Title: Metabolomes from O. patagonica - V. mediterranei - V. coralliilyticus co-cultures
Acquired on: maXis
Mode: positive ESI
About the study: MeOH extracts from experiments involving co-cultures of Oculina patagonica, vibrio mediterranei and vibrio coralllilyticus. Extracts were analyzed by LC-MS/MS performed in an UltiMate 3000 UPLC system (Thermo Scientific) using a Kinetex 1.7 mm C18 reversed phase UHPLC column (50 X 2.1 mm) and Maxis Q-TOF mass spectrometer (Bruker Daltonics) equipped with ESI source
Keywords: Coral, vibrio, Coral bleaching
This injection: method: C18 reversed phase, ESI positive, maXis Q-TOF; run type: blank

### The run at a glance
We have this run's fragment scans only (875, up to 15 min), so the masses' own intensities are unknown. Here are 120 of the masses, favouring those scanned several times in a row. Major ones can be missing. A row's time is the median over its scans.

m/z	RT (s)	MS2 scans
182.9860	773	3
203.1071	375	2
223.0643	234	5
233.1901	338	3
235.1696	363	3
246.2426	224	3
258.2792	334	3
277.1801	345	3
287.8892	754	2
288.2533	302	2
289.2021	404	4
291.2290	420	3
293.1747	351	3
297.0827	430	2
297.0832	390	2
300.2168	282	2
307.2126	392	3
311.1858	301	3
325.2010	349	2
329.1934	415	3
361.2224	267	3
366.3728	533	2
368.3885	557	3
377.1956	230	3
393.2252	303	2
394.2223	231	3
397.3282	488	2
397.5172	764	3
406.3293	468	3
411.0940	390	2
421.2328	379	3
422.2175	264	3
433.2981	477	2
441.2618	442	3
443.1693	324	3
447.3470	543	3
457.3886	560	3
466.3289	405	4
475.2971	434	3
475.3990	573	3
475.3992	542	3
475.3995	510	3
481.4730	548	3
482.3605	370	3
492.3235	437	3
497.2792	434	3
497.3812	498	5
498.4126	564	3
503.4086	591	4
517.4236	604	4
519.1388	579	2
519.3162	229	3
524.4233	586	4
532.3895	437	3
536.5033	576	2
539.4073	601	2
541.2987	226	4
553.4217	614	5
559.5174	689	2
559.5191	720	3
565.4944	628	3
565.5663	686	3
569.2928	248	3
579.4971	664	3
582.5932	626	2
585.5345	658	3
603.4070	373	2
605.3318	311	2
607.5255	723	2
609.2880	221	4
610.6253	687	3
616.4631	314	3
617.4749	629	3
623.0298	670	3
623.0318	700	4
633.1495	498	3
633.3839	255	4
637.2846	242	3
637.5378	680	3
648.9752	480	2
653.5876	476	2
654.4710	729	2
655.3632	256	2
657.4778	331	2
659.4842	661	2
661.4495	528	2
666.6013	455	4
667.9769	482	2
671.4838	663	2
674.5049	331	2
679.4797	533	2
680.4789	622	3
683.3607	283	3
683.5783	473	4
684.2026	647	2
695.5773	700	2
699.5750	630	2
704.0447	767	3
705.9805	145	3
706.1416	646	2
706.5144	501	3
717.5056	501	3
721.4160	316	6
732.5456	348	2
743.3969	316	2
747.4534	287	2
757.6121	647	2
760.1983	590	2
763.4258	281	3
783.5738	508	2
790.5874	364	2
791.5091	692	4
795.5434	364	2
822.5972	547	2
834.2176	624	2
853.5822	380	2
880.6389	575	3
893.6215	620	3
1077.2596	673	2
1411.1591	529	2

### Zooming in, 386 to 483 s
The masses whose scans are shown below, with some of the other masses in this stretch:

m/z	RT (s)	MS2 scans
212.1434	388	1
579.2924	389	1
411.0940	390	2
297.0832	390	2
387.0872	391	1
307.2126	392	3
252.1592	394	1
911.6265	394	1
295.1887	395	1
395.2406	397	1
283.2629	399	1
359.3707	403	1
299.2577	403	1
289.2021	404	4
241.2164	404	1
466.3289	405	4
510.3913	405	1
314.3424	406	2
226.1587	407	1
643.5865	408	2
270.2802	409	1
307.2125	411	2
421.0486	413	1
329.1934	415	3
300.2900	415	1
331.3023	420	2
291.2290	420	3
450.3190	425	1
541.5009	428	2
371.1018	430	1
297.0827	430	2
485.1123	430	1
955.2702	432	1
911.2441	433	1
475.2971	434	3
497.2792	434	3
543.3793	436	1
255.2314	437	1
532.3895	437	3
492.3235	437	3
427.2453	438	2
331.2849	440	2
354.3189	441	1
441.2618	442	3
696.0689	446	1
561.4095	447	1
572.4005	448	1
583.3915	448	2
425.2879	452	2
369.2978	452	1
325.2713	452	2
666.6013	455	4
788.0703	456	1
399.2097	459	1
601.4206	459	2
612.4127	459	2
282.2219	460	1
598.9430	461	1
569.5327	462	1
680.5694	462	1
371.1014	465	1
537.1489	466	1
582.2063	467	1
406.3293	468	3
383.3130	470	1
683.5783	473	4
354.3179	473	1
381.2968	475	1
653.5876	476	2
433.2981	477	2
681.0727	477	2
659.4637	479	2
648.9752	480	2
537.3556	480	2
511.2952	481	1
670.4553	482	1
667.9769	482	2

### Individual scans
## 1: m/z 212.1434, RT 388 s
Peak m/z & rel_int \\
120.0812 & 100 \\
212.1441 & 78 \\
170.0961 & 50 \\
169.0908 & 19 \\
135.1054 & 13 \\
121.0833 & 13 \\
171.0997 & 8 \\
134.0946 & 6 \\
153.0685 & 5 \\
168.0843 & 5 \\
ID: Mass differences fit C3H6 to 170.0961. Formula candidates: C15H18N+ 0.91. The first would be C15H17N as [M+H]+. If C15H18N+: fragments: 170.0961 C12H12N+, 120.0812 C8H10N+. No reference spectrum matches.

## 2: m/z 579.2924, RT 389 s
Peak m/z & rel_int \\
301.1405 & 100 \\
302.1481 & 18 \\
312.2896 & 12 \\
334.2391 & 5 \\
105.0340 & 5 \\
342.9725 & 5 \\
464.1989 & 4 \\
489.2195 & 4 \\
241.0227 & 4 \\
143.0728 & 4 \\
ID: Tentative composition C32H44NaO8+.
Peaks:
301.1405 = C16H22NaO4+
105.0340 = C7H5O+

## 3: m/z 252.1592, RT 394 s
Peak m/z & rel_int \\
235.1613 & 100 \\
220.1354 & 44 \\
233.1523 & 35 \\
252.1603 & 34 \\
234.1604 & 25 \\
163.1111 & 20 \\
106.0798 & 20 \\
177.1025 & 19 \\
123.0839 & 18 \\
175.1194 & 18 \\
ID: Composition C14H22NO3+; not identified further. Some main peaks are unassigned, so the spectrum may be mixed.

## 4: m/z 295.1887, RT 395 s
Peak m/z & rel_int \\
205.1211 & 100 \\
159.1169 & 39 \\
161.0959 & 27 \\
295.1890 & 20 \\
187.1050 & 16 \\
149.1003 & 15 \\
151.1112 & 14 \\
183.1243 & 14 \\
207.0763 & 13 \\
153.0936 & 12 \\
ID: By mass alone: 159.1169 C12H15+. Formula candidates: C17H27O4+ 0.25. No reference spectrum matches.

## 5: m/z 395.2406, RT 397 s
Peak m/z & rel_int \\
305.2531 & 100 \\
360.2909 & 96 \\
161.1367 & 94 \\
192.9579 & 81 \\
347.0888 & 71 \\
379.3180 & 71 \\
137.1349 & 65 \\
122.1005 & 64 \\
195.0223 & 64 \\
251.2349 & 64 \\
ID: Formula: undetermined. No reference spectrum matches.

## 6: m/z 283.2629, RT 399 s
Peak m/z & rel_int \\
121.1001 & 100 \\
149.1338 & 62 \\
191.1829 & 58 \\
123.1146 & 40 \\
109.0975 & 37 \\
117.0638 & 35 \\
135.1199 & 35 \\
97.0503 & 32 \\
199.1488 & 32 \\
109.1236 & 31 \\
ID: Likely formula C18H34O2 ([M+H]+, ion C18H35O2+). Some main peaks are unassigned, so the spectrum may be mixed.

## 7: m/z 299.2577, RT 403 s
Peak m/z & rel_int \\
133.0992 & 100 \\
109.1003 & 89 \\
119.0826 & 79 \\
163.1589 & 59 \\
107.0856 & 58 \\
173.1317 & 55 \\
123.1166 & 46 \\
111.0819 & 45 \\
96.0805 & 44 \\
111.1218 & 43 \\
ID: Tentative composition C18H35O3+. Some main peaks are unassigned, so the spectrum may be mixed.

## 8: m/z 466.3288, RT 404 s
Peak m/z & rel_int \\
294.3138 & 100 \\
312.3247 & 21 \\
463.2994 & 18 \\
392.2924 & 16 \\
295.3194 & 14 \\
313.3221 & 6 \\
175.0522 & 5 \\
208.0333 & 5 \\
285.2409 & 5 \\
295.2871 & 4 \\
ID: Probably LPE O-18:1, C23H48NO6P, as [M+H]+.
Peaks:
392.2924 = C20H43NO4P+ loss of C3H6O2
312.3247 = C20H42NO+ loss of C3H7O5P
294.3138 = C20H40N+ loss of C3H9O6P
285.2409 = C17H33O3+ loss of C6H16NO3P
175.0522 = C7H12O3P+

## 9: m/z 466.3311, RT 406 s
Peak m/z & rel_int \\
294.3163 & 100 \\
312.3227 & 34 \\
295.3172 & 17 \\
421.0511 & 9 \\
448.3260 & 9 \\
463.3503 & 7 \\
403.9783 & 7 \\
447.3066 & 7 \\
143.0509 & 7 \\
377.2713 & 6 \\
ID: Probably LPE O-18:1, C23H48NO6P, as [M+H]+.
Peaks:
294.3163 = C20H40N+ loss of C3H9O6P

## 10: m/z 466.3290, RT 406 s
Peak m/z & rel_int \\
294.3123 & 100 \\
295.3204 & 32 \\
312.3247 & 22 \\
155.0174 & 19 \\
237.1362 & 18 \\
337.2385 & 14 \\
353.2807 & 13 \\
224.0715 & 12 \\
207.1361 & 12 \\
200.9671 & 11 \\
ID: Composition C23H49NO6P+; not identified further.

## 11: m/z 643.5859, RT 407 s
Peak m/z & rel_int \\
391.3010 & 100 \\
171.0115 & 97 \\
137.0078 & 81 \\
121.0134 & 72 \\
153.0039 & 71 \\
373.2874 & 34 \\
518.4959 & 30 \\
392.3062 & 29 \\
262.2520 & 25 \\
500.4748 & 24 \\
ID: Formula: undetermined. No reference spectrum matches.

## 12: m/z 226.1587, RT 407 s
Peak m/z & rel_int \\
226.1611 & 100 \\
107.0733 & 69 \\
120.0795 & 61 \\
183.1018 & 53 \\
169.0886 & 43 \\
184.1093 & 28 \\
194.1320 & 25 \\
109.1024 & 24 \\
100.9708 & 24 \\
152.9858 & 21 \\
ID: Tentative composition C16H20N+. Some main peaks are unassigned, so the spectrum may be mixed.

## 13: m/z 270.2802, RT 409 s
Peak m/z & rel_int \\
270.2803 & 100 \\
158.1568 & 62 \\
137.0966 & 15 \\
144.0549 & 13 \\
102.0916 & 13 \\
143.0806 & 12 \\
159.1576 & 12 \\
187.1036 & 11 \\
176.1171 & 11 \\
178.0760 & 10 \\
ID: Formula: undetermined. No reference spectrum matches.

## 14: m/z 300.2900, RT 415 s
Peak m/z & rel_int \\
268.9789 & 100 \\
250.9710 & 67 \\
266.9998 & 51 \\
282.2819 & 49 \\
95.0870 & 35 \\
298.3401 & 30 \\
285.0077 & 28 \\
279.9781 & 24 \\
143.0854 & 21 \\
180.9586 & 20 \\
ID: Tentative composition C18H38NO2+. Some main peaks are unassigned, so the spectrum may be mixed.

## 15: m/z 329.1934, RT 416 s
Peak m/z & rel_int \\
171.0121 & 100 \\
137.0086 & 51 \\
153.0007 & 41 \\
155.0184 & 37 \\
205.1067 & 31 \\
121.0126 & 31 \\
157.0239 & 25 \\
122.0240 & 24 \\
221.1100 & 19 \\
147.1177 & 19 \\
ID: By mass alone: 147.1177 C11H15+. Formula: undetermined. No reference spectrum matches.

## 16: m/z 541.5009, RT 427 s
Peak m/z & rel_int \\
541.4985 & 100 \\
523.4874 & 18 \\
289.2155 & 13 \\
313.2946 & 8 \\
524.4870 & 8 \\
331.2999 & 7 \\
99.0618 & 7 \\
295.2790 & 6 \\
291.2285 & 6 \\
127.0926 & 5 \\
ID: Formula: undetermined. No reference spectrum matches.

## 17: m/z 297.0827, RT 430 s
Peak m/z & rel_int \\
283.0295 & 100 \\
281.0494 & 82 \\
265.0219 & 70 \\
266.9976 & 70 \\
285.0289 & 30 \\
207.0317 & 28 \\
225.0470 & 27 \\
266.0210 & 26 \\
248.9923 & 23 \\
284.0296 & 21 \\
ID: Reads as siloxane background ion. This scan alone may not settle the call.

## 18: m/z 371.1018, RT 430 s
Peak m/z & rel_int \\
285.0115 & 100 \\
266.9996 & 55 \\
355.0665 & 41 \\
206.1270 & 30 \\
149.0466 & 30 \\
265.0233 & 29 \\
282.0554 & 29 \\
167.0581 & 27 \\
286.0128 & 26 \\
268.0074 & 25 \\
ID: Reads as siloxane background ion. This scan alone may not settle the call.

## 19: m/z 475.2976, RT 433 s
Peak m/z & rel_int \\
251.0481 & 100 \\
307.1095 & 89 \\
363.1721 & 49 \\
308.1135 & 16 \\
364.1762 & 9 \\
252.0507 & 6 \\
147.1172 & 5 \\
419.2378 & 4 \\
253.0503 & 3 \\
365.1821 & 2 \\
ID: Likely formula C28H43O4P ([M+H]+, ion C28H44O4P+). Likely class: Organic phosphoric acids and derivatives.
Peaks:
363.1721 = C20H28O4P+ loss of C8H16
307.1095 = C16H20O4P+ loss of C12H24
147.1172 = C11H15+

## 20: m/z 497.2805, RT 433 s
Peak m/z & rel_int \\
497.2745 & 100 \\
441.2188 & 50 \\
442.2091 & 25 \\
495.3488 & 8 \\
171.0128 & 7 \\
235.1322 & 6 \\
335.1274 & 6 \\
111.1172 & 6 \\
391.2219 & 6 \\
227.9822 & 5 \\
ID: Elutes with scan 19, and together they fit one molecule, C28H43O4P, as [M+H]+ there and [M+Na]+ here. Without that clue: Mass differences fit C4H8 to 441.2188. By mass alone: 111.1172 C8H15+. Formula: undetermined. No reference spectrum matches.

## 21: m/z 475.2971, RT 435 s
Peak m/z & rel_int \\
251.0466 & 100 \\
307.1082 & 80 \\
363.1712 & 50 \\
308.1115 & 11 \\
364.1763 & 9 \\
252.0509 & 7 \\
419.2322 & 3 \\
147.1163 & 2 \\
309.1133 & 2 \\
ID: Likely formula C28H43O4P ([M+H]+, ion C28H44O4P+). Likely class: Organic phosphoric acids and derivatives.
Peaks:
363.1712 = C20H28O4P+ loss of C8H16
307.1082 = C16H20O4P+ loss of C12H24
251.0466 = C12H12O4P+

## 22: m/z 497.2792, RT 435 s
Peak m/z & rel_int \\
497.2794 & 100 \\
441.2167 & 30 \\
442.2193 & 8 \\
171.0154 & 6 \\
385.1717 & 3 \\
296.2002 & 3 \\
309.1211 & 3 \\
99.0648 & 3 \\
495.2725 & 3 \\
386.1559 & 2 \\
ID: Appears at about the same time as scan 19, and the two masses fit one molecule, C28H43O4P, as [M+H]+ there and [M+Na]+ here. Tentatively bis(2,4-ditert-butylphenyl) hydrogen phosphate, CC(C)(C)c1ccc(OP(=O)(O)Oc2ccc(C(C)(C)C)cc2C(C)(C)C)c(C(C)(C)C)c1 (C28H43O4P, [M+Na]+). Likely class: Organic phosphoric acids and derivatives. Another ion of the same compound would help confirm this.
Peaks:
497.2794 = C28H43NaO4P+ (precursor)
441.2167 = C24H35NaO4P+ loss of C4H8
309.1211 = C14H23NaO4P+ loss of C14H20

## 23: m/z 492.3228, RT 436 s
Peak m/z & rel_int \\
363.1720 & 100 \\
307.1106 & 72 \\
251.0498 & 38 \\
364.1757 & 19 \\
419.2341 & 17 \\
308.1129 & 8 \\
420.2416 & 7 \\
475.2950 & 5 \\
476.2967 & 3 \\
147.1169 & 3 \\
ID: Comes out with scan 22, and the two masses fit one molecule, C28H43O4P, as [M+Na]+ there and [M+NH4]+ here. Tentatively bis(2,4-ditert-butylphenyl) hydrogen phosphate, CC(C)(C)c1ccc(OP(=O)(O)Oc2ccc(C(C)(C)C)cc2C(C)(C)C)c(C(C)(C)C)c1 (C28H43O4P, [M+NH4]+). Likely class: Organic phosphoric acids and derivatives.
Chance of each structure for C28H43O4P [M+NH4]+:
bis(2,4-ditert-butylphenyl) hydrogen phosphate, CC(C)(C)c1ccc(OP(=O)(O)Oc2ccc(C(C)(C)C)cc2C(C)(C)C)c(C(C)(C)C)c1 62%
bis(2,6-ditert-butylphenyl) hydrogen phosphate, CC(C)(C)c1cccc(C(C)(C)C)c1OP(=O)(O)Oc1c(C(C)(C)C)cccc1C(C)(C)C 4%
bis(3,5-ditert-butylphenyl) hydrogen phosphate, CC(C)(C)c1cc(OP(=O)(O)Oc2cc(C(C)(C)C)cc(C(C)(C)C)c2)cc(C(C)(C)C)c1 3%
none of these 31%
Peaks:
475.2950 = C28H44O4P+ loss of NH3
419.2341 = C24H36O4P+ loss of C4H11N
363.1720 = C20H28O4P+ loss of C8H19N
307.1106 = C16H20O4P+ loss of C12H27N

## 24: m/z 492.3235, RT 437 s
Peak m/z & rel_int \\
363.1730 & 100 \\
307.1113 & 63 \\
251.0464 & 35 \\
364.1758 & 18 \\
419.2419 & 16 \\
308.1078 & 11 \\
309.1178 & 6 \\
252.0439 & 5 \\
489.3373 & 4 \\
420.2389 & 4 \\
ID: Elutes with scan 22, and together they fit one molecule, C28H43O4P, as [M+Na]+ there and [M+NH4]+ here. Tentatively bis(2,4-ditert-butylphenyl) hydrogen phosphate, CC(C)(C)c1ccc(OP(=O)(O)Oc2ccc(C(C)(C)C)cc2C(C)(C)C)c(C(C)(C)C)c1 (C28H43O4P, [M+NH4]+). Likely class: Organic phosphoric acids and derivatives.
Chance of each structure for C28H43O4P [M+NH4]+:
bis(2,4-ditert-butylphenyl) hydrogen phosphate, CC(C)(C)c1ccc(OP(=O)(O)Oc2ccc(C(C)(C)C)cc2C(C)(C)C)c(C(C)(C)C)c1 61%
bis(2,6-ditert-butylphenyl) hydrogen phosphate, CC(C)(C)c1cccc(C(C)(C)C)c1OP(=O)(O)Oc1c(C(C)(C)C)cccc1C(C)(C)C 4%
bis(3,5-ditert-butylphenyl) hydrogen phosphate, CC(C)(C)c1cc(OP(=O)(O)Oc2cc(C(C)(C)C)cc(C(C)(C)C)c2)cc(C(C)(C)C)c1 3%
none of these 32%
Peaks:
363.1730 = C20H28O4P+ loss of C8H19N
307.1113 = C16H20O4P+ loss of C12H27N
251.0464 = C12H12O4P+

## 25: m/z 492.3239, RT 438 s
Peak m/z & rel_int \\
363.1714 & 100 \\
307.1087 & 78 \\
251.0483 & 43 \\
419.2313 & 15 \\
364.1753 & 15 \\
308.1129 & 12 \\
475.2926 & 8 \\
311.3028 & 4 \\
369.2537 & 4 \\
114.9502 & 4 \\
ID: Elutes with scan 22, and the two masses fit one molecule, C28H43O4P, as [M+Na]+ there and [M+NH4]+ here. Tentatively bis(2,4-ditert-butylphenyl) hydrogen phosphate, CC(C)(C)c1ccc(OP(=O)(O)Oc2ccc(C(C)(C)C)cc2C(C)(C)C)c(C(C)(C)C)c1 (C28H43O4P, [M+NH4]+). Likely class: Organic phosphoric acids and derivatives.
Chance of each structure for C28H43O4P [M+NH4]+:
bis(2,4-ditert-butylphenyl) hydrogen phosphate, CC(C)(C)c1ccc(OP(=O)(O)Oc2ccc(C(C)(C)C)cc2C(C)(C)C)c(C(C)(C)C)c1 61%
bis(2,6-ditert-butylphenyl) hydrogen phosphate, CC(C)(C)c1cccc(C(C)(C)C)c1OP(=O)(O)Oc1c(C(C)(C)C)cccc1C(C)(C)C 4%
bis(3,5-ditert-butylphenyl) hydrogen phosphate, CC(C)(C)c1cc(OP(=O)(O)Oc2cc(C(C)(C)C)cc(C(C)(C)C)c2)cc(C(C)(C)C)c1 3%
none of these 32%
Peaks:
369.2537 = C21H38O3P+ loss of C7H9NO
363.1714 = C20H28O4P+ loss of C8H19N
307.1087 = C16H20O4P+ loss of C12H27N

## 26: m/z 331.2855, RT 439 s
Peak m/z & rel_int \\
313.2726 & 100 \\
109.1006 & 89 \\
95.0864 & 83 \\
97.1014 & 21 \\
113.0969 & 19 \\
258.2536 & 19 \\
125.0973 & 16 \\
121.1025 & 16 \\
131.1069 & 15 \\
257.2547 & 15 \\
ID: Composition C19H39O4+; not identified further.
Peaks:
313.2726 = C19H37O3+ loss of H2O
131.1069 = C7H15O2+
125.0973 = C8H13O+
121.1025 = C9H13+
113.0969 = C7H13O+
109.1006 = C8H13+
97.1014 = C7H13+
95.0864 = C7H11+

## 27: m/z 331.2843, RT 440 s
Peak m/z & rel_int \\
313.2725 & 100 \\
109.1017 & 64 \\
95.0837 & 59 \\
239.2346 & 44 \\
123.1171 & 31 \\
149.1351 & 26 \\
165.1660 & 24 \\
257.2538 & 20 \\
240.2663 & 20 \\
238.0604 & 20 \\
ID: Tentatively the lipid MG 16:0 (C19H38O4, [M+H]+).

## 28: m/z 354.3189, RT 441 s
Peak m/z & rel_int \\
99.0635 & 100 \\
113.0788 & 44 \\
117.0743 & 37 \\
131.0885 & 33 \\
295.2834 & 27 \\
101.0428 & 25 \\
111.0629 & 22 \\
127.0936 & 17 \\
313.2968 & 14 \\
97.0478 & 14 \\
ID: Formula: undetermined. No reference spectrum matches.

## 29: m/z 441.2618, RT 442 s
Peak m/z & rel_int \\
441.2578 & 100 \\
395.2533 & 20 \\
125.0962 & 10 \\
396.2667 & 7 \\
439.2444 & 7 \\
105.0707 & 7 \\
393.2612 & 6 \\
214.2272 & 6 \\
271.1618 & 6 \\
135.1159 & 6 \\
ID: Mass differences fit CH4S to 393.2612. By mass alone: 105.0707 C8H9+. Formula: undetermined. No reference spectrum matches.

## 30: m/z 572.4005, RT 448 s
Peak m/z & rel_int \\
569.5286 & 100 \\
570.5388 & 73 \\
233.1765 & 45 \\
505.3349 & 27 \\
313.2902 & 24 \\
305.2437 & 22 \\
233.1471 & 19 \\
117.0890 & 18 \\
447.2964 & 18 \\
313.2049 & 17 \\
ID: Tentative composition C27H58NO11+. The call may need more than this one scan. Some main peaks are unassigned, so the spectrum may be mixed.

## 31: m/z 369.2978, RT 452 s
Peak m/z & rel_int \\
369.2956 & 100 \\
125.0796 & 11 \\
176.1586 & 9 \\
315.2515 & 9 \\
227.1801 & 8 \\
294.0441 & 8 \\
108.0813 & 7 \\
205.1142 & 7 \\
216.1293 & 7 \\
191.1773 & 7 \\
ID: By mass alone: 108.0813 C7H10N+. Formula: undetermined. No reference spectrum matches.

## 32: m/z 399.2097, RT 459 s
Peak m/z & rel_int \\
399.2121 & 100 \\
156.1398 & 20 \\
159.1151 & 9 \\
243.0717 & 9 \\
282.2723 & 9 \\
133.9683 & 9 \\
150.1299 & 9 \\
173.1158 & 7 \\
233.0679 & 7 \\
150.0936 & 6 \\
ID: By mass alone: 156.1398 C9H18NO+. Formula: undetermined. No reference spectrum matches.

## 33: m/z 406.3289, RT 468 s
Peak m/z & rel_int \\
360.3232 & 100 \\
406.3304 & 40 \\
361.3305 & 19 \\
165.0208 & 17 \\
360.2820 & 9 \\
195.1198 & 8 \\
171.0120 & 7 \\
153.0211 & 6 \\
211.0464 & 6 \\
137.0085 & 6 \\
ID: Mass differences fit CH2O2 to 360.3232. Formula: undetermined. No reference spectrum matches.

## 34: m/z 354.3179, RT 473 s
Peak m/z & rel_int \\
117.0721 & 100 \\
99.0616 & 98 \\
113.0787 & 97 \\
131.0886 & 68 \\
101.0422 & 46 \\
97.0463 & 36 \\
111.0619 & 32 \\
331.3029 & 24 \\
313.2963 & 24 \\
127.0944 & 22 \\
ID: Formula: undetermined. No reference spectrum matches.

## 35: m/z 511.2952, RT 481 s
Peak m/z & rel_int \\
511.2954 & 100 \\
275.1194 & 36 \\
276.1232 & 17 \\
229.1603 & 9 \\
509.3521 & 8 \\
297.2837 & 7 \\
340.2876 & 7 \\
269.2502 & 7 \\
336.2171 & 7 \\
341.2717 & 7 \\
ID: Formula: undetermined. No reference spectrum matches.

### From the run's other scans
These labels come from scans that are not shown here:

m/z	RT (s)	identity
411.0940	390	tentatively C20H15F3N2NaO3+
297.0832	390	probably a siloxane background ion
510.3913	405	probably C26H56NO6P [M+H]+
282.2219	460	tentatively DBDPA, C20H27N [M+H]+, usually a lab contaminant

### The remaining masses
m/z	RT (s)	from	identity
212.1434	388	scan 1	unknown
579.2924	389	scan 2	tentatively C32H44NaO8+
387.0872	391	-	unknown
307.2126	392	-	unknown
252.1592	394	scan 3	probably C14H22NO3+ (the spectrum may be mixed)
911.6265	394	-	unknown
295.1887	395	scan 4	unknown
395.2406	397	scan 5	unknown
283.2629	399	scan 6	probably C18H34O2 [M+H]+ (the spectrum may be mixed)
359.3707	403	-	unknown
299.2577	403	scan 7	tentatively C18H35O3+ (the spectrum may be mixed)
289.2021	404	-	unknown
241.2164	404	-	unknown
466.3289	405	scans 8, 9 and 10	likely LPE O-18:1, C23H48NO6P [M+H]+
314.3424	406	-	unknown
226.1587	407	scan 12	tentatively C16H20N+ (the spectrum may be mixed)
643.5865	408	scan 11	unknown
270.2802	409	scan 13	unknown
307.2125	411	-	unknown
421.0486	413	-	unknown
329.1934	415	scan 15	unknown
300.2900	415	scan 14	tentatively C18H38NO2+ (the spectrum may be mixed)
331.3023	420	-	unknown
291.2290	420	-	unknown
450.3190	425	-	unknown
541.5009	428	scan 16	unknown
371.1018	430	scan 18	probably a siloxane background ion
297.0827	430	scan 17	probably a siloxane background ion
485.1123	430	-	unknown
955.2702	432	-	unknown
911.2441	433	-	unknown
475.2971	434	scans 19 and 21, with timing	probably [M+H]+ of the molecule that gives 492.3235 (C28H43O4P), usually a lab contaminant
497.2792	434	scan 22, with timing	probably [M+Na]+ of the molecule that gives 492.3235 (C28H43O4P), usually a lab contaminant
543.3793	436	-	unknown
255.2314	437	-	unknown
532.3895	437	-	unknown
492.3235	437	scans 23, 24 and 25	tentatively bis(2,4-ditert-butylphenyl) hydrogen phosphate, C28H43O4P [M+NH4]+, usually a lab contaminant
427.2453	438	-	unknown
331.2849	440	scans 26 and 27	tentatively MG 16:0, C19H38O4 [M+H]+
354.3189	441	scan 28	unknown
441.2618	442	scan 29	unknown
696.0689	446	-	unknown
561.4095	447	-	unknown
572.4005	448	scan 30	tentatively C27H58NO11+ (the spectrum may be mixed)
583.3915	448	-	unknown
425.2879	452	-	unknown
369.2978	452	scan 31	unknown
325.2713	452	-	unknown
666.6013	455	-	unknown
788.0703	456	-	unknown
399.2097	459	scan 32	unknown
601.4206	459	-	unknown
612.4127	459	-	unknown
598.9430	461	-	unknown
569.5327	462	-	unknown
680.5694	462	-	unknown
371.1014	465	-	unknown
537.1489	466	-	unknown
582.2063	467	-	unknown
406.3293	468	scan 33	unknown
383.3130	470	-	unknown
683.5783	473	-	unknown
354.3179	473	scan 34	unknown
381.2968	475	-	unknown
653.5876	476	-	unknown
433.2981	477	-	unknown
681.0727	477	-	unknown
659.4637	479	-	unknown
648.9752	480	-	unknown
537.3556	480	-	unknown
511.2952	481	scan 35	unknown
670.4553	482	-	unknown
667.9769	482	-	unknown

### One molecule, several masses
- At 437 s, 3 masses probably come from one molecule, tentatively bis(2,4-ditert-butylphenyl) hydrogen phosphate (C28H43O4P), usually a lab contaminant: 492.3235 [M+NH4]+, 475.2971 [M+H]+ and 497.2792 [M+Na]+.